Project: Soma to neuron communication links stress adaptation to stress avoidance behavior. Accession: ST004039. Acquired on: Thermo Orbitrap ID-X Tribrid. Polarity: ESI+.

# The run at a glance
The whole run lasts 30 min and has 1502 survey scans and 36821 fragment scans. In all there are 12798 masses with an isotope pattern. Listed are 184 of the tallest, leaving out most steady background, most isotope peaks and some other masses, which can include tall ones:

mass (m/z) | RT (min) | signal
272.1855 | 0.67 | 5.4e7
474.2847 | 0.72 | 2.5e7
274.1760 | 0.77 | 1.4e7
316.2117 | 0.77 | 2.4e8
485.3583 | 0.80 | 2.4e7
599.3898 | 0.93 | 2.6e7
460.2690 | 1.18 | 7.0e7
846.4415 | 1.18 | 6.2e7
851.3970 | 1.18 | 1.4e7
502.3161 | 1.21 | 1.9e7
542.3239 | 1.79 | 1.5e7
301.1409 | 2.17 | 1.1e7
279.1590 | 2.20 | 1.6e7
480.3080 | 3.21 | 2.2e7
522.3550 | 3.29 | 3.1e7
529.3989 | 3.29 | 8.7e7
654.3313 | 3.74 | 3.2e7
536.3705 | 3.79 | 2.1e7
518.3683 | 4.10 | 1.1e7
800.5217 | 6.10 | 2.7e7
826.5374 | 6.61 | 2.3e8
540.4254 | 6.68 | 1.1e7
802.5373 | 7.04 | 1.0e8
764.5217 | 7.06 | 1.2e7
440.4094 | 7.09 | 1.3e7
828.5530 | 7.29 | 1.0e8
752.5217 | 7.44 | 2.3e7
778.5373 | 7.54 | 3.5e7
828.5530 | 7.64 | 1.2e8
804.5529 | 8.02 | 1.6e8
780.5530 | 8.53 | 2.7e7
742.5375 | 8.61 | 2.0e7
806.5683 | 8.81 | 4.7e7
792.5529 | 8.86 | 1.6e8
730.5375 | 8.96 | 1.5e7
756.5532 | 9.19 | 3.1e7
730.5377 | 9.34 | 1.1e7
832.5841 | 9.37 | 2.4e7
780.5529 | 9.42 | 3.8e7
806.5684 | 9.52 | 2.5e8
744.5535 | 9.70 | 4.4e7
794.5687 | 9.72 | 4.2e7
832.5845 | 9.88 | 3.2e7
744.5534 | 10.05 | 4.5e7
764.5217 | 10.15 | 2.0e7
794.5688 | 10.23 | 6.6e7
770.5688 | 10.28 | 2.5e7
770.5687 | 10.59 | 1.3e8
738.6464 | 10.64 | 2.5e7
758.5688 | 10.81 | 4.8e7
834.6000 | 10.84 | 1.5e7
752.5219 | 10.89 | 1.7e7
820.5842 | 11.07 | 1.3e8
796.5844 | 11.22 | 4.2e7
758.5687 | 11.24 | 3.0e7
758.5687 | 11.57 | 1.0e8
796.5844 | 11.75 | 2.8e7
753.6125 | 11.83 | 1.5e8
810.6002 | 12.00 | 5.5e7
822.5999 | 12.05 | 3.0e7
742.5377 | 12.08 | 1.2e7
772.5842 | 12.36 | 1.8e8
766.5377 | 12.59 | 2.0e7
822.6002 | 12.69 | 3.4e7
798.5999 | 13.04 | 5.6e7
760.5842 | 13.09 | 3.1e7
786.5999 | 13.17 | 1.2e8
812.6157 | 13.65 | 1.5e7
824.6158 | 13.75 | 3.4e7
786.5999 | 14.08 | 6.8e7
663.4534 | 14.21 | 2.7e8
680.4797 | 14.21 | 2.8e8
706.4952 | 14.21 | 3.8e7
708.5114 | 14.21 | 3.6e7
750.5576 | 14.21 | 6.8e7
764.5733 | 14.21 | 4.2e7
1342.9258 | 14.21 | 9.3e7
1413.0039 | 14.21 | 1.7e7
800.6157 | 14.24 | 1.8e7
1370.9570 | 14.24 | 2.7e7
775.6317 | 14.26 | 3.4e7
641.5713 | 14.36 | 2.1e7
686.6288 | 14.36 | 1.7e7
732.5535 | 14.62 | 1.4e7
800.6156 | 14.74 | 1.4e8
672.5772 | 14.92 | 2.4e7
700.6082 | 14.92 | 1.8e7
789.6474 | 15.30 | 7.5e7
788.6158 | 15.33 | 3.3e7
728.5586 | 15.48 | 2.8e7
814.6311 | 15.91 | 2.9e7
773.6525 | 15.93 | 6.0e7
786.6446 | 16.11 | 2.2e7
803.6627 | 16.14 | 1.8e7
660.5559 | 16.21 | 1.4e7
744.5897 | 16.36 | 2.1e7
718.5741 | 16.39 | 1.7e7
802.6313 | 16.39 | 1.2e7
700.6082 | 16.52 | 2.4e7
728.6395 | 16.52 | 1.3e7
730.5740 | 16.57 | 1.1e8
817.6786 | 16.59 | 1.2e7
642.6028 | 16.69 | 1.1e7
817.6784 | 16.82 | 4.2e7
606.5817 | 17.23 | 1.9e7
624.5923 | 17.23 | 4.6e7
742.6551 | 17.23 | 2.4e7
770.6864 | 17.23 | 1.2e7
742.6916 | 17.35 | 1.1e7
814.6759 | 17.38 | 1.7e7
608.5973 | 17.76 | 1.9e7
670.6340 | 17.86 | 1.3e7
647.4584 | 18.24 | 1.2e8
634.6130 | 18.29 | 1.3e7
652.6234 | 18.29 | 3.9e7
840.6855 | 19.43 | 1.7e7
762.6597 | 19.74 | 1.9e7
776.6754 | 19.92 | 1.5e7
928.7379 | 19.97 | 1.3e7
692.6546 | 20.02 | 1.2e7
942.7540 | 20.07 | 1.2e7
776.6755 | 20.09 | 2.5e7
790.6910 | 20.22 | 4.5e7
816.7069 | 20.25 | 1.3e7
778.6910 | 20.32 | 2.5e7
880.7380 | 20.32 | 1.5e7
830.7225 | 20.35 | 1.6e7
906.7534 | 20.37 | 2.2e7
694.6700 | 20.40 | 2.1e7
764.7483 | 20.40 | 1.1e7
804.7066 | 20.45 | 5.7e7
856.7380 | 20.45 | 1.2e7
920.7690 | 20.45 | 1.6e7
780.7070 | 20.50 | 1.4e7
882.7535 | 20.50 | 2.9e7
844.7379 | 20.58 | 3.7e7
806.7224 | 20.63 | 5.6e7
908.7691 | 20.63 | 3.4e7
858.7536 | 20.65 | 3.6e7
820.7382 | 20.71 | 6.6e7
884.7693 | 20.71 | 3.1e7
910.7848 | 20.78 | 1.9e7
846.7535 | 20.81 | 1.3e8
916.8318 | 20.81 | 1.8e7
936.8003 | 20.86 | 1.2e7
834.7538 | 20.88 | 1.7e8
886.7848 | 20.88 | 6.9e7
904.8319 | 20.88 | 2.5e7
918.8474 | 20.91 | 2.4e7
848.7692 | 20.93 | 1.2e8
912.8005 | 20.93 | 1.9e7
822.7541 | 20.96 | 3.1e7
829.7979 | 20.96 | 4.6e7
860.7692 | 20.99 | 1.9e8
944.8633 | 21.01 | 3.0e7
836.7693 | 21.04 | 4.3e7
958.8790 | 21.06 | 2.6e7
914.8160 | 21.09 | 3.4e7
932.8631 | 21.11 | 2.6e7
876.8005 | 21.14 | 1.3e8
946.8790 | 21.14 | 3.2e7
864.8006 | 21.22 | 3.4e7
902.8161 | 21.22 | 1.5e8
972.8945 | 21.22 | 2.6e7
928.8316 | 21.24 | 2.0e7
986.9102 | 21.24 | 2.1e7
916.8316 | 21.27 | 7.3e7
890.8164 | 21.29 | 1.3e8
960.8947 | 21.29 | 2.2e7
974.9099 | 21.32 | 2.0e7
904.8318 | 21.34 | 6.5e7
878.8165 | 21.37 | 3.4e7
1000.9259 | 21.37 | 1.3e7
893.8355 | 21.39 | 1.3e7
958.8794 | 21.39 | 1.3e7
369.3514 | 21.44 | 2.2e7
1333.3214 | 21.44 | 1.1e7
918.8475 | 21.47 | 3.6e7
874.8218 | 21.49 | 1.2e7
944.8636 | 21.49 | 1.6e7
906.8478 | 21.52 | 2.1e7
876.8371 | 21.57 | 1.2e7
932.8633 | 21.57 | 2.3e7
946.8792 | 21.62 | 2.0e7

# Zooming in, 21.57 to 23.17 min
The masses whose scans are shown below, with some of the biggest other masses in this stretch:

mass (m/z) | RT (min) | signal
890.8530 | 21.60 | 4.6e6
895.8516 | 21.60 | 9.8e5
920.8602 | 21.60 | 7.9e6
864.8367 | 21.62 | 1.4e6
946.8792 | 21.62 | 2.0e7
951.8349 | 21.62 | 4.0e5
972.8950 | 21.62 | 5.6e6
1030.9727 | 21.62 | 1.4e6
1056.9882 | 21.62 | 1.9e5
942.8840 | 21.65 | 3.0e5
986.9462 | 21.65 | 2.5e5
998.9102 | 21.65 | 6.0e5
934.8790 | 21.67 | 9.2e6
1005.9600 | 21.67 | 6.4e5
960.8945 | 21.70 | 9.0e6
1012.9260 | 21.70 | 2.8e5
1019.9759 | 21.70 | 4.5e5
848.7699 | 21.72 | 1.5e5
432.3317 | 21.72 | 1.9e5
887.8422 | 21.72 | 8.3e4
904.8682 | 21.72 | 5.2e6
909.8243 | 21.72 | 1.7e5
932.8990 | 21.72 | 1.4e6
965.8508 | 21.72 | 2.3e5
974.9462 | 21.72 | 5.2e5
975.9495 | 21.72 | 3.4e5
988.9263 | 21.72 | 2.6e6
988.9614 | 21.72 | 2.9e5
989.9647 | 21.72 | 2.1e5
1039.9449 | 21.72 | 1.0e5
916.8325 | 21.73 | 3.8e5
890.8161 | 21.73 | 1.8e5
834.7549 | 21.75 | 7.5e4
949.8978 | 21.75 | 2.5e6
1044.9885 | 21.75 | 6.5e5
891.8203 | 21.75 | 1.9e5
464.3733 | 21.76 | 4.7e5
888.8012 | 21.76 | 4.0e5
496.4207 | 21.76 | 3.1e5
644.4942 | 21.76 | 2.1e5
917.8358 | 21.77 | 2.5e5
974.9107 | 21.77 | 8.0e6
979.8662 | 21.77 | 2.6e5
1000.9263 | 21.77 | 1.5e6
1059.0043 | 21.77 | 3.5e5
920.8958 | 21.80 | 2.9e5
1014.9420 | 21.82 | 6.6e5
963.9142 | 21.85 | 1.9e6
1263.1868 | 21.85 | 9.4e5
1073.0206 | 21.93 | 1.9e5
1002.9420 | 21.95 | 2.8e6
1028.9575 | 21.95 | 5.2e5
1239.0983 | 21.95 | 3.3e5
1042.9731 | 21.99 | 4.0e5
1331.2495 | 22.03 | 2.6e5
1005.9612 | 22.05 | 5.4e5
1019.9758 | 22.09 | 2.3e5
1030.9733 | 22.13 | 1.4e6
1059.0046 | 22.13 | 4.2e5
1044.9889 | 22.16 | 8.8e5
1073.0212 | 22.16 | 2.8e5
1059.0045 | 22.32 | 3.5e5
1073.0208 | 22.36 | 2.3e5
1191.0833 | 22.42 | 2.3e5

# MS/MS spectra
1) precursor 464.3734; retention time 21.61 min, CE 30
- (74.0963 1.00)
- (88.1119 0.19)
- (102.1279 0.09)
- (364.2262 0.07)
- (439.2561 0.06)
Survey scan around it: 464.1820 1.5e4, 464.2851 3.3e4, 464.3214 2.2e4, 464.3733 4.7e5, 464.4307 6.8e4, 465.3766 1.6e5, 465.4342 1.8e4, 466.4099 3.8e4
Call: The ion is C28H50NO4+.
Peak formulas, by exact mass: 74.0963 C4H12N+ | 88.1119 C5H14N+ | 102.1279 C6H16N+

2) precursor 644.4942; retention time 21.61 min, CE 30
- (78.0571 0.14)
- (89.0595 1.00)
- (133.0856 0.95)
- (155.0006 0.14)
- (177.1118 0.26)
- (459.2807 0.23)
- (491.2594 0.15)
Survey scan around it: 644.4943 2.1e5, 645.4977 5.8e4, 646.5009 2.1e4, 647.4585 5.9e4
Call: Ion C32H70NO11+, likely [M+NH4]+ of C32H66O11; structure open. Class: Organooxygen compounds.
Peak formulas, by exact mass: 89.0595 C4H9O2+ | 133.0856 C6H13O3+ | 177.1118 C8H17O4+
Structure candidates for C32H66O11 [M+NH4]+, most likely first: CCCCCCCCCCCCOCCOCCOCCOCCOCCOCCOCCOCCOCCOCCO: 0.37 | CC(C)CC(C)CC(CC(C)C)OCCOCCOCCOCCOCCOCCOCCOCCOCCOCCO: 0.06 | CCCCCCCCCCC(C)OCCOCCOCCOCCOCCOCCOCCOCCOCCOCCO (in silico): 0.04 | something else: 0.53

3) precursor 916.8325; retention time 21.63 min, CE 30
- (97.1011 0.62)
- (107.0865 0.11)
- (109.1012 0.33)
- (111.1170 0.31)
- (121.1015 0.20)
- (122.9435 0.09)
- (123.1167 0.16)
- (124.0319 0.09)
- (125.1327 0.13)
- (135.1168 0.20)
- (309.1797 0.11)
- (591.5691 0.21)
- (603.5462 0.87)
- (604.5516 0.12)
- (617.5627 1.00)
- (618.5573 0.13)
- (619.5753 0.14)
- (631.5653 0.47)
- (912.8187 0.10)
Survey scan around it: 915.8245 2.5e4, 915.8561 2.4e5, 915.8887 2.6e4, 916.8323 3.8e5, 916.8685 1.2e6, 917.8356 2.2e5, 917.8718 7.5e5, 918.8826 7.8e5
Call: The ion is C58H110NO6+. The spectrum may be mixed.
Peak formulas, by exact mass: 97.1011 C7H13+ | 109.1012 C8H13+ | 111.1170 C8H15+ | 121.1015 C9H13+ | 123.1167 C9H15+ | 125.1327 C9H17+ | 135.1168 C10H15+ | 591.5691 C39H75O3+ | 618.5573 C40H74O4+• | 631.5653 C41H75O4+

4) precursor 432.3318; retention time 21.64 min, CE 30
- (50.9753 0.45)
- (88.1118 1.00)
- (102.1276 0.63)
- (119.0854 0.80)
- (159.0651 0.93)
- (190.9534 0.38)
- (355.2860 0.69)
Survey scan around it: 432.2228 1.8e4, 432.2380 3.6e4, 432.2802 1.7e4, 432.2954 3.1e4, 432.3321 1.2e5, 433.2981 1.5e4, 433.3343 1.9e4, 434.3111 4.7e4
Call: The ion is C23H46NO6+.
Peak formulas, by exact mass: 119.0854 C9H11+ | 159.0651 C7H11O4+

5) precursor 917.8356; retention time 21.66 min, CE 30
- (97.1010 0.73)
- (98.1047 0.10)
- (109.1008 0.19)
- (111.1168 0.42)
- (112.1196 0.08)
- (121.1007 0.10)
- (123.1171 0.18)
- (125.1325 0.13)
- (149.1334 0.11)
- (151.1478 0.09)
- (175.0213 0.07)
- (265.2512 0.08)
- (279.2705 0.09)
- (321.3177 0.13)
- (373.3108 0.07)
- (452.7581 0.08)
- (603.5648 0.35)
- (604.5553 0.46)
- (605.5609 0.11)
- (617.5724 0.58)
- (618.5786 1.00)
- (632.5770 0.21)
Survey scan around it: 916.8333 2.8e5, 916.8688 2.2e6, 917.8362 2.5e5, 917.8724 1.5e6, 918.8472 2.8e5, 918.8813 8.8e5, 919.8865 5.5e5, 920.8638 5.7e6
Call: The ion is C58H110NO6+. What was isolated is the M+1 isotope of that ion. The spectrum may be mixed.

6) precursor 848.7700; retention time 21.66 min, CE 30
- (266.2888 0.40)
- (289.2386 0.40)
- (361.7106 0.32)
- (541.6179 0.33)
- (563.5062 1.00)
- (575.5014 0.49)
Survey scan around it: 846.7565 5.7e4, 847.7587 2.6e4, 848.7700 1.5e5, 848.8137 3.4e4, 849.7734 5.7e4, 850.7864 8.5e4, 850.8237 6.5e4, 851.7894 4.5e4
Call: Best ion formula, uncertain: C53H102NO6+.

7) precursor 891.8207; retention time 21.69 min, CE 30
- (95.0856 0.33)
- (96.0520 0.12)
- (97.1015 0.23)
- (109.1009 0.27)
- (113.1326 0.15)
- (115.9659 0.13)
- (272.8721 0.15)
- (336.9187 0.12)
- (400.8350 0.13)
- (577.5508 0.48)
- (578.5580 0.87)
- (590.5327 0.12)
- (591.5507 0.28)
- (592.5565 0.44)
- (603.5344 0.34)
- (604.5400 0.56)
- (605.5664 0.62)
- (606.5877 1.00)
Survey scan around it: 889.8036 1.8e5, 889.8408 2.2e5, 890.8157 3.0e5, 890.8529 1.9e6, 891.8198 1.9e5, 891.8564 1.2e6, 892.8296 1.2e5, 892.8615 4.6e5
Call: Best ion formula, uncertain: C56H108NO6+. What was isolated is the M+1 isotope of that ion. The spectrum may be mixed.

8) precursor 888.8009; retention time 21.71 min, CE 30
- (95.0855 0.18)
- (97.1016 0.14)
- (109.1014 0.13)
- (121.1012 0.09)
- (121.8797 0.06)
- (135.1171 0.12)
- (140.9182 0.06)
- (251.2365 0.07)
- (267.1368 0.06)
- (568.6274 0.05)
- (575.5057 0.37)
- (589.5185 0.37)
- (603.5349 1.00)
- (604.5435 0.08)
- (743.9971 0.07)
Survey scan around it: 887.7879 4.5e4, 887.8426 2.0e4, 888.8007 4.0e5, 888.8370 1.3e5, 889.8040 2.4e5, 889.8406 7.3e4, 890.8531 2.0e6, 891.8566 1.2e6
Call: [M+NH4]+ of TG 53:3, C56H102O6 (rule-based lipid annotation). Sum composition; the individual chains are not resolved.
Peak formulas, by exact mass: 95.0855 C7H11+ | 97.1016 C7H13+ | 109.1014 C8H13+ | 121.1012 C9H13+ | 135.1171 C10H15+ | 251.2365 C17H31O+ | 267.1368 C18H19O2+ | 589.5185 C38H69O4+ | 603.5349 C39H71O4+

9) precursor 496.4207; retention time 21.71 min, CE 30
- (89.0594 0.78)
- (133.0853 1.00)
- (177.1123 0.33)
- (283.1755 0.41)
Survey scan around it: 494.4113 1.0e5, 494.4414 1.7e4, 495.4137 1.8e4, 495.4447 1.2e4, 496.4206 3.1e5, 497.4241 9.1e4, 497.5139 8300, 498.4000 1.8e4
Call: Ion C26H58NO7+, likely [M+NH4]+ of C26H54O7; structure open. Class: Organooxygen compounds.
Peak formulas, by exact mass: 283.1755 C12H27O7+

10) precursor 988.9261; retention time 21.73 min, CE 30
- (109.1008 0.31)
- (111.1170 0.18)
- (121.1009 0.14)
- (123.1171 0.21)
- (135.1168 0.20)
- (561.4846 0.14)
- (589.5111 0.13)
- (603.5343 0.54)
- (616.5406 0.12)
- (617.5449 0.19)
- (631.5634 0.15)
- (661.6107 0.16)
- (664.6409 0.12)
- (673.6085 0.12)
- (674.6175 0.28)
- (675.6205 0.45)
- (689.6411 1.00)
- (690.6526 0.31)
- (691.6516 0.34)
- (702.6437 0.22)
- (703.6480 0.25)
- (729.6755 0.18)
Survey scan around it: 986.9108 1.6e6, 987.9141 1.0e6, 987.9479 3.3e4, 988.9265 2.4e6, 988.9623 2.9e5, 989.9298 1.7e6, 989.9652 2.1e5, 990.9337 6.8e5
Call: Level 3: TG 60:2 | C63H118O6 | [M+NH4]+.
Peak formulas, by exact mass: 109.1008 C8H13+ | 111.1170 C8H15+ | 121.1009 C9H13+ | 123.1171 C9H15+ | 135.1168 C10H15+ | 603.5343 C39H71O4+ | 616.5406 C40H72O4+• | 631.5634 C41H75O4+ | 661.6107 C43H81O4+ | 674.6175 C44H82O4+• | 689.6411 C45H85O4+ | 729.6755 C48H89O4+

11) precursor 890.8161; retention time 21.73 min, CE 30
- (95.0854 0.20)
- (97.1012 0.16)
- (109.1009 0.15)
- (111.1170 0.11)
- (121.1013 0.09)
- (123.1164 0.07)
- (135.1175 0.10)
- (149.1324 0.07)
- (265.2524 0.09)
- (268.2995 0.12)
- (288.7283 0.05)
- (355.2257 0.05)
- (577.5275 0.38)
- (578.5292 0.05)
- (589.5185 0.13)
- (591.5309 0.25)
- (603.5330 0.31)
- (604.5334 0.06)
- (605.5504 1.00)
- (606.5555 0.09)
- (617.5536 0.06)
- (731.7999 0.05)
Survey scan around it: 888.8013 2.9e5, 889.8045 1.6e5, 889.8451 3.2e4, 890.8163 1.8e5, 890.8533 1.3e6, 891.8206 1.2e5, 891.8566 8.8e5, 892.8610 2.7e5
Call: Best ion formula, uncertain: C56H108NO6+.
Peak formulas, by exact mass: 95.0854 C7H11+ | 97.1012 C7H13+ | 109.1009 C8H13+ | 111.1170 C8H15+ | 121.1013 C9H13+ | 123.1164 C9H15+ | 135.1175 C10H15+ | 149.1324 C11H17+ | 265.2524 C18H33O+ | 268.2995 C18H38N+ | 355.2257 C23H31O3+ | 589.5185 C38H69O4+ | 603.5330 C39H71O4+ | 605.5504 C39H73O4+ | 731.7999 C51H103O+ (loss of C5H5NO5)

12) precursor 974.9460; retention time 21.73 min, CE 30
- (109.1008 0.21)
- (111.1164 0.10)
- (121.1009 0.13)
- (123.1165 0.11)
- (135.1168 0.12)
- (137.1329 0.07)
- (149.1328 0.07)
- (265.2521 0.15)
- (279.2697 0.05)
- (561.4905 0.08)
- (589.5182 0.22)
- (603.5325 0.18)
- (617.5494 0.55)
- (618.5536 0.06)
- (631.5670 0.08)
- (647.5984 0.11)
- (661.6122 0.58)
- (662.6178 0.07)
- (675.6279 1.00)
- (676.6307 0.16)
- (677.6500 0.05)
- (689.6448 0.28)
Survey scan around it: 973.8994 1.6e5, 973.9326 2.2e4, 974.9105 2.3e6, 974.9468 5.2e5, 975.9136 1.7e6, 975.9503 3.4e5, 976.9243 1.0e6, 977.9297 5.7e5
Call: Low-mass fragments fit 135.1168 C10H15+, 123.1165 C9H15+, 121.1009 C9H13+, 111.1164 C8H15+, 109.1008 C8H13+. The spectrum may be mixed.

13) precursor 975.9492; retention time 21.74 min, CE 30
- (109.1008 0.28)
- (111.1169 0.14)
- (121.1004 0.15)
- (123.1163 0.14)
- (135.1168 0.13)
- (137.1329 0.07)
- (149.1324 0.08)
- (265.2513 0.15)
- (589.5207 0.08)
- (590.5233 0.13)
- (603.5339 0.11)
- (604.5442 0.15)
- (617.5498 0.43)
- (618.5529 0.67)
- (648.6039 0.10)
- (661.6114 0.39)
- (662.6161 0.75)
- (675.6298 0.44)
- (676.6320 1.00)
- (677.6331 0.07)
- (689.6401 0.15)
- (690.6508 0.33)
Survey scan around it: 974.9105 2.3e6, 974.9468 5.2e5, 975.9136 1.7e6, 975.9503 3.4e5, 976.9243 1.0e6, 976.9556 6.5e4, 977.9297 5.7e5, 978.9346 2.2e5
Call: Low-mass fragments fit 149.1324 C11H17+, 135.1168 C10H15+, 123.1163 C9H15+, 111.1169 C8H15+, 109.1008 C8H13+. The spectrum may be mixed.

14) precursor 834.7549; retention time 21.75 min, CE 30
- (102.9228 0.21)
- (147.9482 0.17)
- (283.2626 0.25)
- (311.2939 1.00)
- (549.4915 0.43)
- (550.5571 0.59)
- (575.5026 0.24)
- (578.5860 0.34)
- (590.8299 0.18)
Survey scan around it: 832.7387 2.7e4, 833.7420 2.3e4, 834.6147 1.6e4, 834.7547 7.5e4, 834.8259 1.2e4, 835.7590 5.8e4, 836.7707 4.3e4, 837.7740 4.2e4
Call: The ion is C52H100NO6+. Class: Glycerolipids.
Peak formulas, by exact mass: 283.2626 C18H35O2+ | 311.2939 C20H39O2+ | 575.5026 C37H67O4+ | 578.5860 C38H76NO2+

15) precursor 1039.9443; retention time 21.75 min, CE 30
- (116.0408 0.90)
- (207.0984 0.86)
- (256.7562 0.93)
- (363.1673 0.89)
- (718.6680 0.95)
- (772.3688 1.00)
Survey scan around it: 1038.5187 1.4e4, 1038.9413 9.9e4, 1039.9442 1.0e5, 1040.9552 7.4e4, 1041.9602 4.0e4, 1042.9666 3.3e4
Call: Best ion formula, uncertain: C67H124NO6+. What was isolated is the M+1 isotope of that ion.

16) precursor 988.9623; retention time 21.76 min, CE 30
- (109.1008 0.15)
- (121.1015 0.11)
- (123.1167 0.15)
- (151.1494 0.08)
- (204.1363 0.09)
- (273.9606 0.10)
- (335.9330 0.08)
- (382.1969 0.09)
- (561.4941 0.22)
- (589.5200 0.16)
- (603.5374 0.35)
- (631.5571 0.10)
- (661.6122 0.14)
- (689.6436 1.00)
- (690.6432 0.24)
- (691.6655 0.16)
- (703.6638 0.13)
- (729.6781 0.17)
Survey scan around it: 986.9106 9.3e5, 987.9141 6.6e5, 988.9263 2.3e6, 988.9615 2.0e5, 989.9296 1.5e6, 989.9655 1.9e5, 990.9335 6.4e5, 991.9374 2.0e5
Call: Low-mass fragments fit 123.1167 C9H15+, 109.1008 C8H13+. The spectrum may be mixed.

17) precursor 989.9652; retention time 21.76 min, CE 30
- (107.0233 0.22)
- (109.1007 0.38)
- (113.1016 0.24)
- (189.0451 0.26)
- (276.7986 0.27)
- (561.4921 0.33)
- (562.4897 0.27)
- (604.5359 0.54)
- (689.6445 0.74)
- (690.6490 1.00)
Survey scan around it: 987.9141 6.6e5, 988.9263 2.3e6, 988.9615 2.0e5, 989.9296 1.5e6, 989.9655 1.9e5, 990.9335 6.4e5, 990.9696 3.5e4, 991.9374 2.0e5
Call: Low-mass fragments fit 109.1007 C8H13+, 107.0233 C5H3N2O+. The spectrum may be mixed.

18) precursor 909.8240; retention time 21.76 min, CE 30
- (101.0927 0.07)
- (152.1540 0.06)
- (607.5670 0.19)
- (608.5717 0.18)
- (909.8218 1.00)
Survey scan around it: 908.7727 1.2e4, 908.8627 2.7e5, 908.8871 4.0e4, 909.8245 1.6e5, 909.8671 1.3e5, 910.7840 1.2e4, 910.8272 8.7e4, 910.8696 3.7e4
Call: Best ion formula, uncertain: C58H110NaO5+. Another ion of the same compound would help confirm this.

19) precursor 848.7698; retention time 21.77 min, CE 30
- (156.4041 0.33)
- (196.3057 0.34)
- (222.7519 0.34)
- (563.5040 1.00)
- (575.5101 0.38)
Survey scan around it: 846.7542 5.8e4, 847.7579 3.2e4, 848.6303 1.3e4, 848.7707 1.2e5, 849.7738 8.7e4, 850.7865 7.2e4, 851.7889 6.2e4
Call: The ion is C53H102NO6+.

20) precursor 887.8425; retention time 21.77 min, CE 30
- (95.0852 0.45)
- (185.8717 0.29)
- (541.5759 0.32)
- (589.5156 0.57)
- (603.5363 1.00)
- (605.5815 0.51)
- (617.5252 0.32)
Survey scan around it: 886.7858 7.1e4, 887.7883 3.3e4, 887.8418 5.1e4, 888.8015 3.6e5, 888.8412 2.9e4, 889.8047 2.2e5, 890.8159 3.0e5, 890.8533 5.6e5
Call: Comes out with scan 18, and the two masses fit one molecule, C58H110O5, as [M+Na]+ there and [M+H]+ here. So this ion is probably C58H111O5+.

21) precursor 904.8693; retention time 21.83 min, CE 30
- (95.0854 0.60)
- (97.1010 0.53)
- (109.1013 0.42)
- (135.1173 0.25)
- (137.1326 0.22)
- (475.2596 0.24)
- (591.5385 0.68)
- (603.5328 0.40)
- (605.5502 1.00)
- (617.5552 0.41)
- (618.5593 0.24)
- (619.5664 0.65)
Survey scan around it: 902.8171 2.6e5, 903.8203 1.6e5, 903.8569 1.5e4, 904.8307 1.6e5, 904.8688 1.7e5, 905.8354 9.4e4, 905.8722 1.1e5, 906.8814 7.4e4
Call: Comes out with scan 18, and together they fit one molecule, C58H110O5, as [M+Na]+ there and [M+NH4]+ here. So this ion is probably C58H114NO5+.
Peak formulas, by exact mass: 95.0854 C7H11+ | 97.1010 C7H13+ | 109.1013 C8H13+ | 135.1173 C10H15+ | 137.1326 C10H17+ | 605.5502 C39H73O4+ | 619.5664 C40H75O4+

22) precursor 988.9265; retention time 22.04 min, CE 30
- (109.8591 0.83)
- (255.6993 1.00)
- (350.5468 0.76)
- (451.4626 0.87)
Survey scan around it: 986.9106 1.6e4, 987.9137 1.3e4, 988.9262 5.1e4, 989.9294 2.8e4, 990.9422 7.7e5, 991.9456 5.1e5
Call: Best ion formula, uncertain: C63H122NO6+. A better scan would help confirm this. Much of the strong signal is not assigned to this ion.

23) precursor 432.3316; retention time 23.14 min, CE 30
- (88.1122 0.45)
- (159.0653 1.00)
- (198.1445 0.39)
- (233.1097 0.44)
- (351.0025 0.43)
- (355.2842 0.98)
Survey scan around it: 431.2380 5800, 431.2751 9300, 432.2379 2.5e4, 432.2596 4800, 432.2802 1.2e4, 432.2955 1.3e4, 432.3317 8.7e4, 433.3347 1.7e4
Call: The ion is C23H46NO6+.
Peak formulas, by exact mass: 159.0653 C7H11O4+ | 355.2842 C21H39O4+ (loss of C2H7NO2)

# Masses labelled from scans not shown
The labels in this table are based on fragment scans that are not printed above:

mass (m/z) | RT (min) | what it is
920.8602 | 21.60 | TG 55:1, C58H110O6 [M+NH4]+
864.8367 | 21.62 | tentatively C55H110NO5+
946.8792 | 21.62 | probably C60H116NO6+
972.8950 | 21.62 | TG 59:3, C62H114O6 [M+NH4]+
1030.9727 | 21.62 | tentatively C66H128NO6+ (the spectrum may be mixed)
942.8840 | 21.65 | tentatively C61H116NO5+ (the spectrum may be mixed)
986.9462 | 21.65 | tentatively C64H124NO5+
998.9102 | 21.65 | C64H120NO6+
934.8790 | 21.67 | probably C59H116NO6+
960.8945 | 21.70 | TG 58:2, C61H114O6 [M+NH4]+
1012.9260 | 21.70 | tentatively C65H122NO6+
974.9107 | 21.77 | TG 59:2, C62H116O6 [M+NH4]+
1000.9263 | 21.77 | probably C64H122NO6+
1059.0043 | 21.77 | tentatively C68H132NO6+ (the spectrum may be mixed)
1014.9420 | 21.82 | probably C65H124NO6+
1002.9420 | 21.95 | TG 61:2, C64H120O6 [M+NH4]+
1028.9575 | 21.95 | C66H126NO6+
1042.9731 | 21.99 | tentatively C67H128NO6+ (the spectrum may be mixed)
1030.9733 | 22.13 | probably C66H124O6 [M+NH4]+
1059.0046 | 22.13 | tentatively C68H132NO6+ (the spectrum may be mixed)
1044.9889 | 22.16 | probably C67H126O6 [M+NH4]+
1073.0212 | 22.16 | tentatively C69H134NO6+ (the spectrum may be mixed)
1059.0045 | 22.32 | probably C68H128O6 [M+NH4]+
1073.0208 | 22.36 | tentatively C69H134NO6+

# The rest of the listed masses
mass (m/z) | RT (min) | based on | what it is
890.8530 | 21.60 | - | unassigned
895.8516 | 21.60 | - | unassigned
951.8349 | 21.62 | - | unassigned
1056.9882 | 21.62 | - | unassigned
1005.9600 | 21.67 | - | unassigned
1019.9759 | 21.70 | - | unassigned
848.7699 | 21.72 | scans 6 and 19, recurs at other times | tentatively C53H102NO6+ (perhaps background, or a peak's tail)
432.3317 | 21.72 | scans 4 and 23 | C23H46NO6+
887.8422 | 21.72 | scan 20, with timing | probably [M+H]+ of the molecule that gives 909.8243 (tentatively C58H110O5)
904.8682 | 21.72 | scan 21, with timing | probably [M+NH4]+ of the molecule that gives 909.8243 (tentatively C58H110O5)
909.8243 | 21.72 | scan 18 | tentatively C58H110NaO5+, which with 887.8422 and 904.8682 fits [M+Na]+ of C58H110O5
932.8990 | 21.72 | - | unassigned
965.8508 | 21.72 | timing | probably [M+Na]+ of the molecule that gives 960.8945 (TG 58:2)
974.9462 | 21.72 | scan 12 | unassigned
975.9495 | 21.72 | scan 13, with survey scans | probably an isotope peak of 974.9462
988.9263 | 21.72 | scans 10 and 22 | TG 60:2, C63H118O6 [M+NH4]+
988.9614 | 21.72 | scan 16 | unassigned
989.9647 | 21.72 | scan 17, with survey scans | probably an isotope peak of 988.9614
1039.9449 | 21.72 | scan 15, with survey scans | probably an isotope peak of 1038.9402
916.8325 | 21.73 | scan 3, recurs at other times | C58H110NO6+ (the spectrum may be mixed) (perhaps background, or a peak's tail)
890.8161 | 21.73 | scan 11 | tentatively C56H108NO6+
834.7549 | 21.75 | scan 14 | C52H100NO6+
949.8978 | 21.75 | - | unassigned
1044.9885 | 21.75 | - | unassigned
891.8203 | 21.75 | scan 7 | perhaps an isotope peak of C56H108NO6+
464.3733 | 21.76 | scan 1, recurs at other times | C28H50NO4+ (perhaps background, or a peak's tail)
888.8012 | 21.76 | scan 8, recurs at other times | TG 53:3, C56H102O6 [M+NH4]+ (perhaps background, or a peak's tail)
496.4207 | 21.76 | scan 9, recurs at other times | probably C26H54O7 [M+NH4]+ (perhaps background, or a peak's tail)
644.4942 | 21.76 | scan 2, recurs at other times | probably C32H66O11 [M+NH4]+ (perhaps background, or a peak's tail)
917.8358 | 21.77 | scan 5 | perhaps an isotope peak of C58H110NO6+
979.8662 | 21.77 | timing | probably [M+Na]+ of the molecule that gives 974.9107 (TG 59:2)
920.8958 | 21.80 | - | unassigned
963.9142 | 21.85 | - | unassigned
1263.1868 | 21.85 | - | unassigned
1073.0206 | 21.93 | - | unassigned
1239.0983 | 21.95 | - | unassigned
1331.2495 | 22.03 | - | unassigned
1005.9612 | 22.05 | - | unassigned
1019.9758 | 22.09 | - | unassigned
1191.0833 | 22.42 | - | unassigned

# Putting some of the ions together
- At 21.70 min, 2 masses probably come from one molecule, TG 58:2 (C61H114O6): 960.8945 [M+NH4]+ and 965.8508 [M+Na]+.
- At 21.72 min, 3 masses probably come from one molecule, C58H110O5: 909.8243 [M+Na]+, 887.8422 [M+H]+ and 904.8682 [M+NH4]+.
- At 21.77 min, 2 masses probably come from one molecule, TG 59:2 (C62H116O6): 974.9107 [M+NH4]+ and 979.8662 [M+Na]+.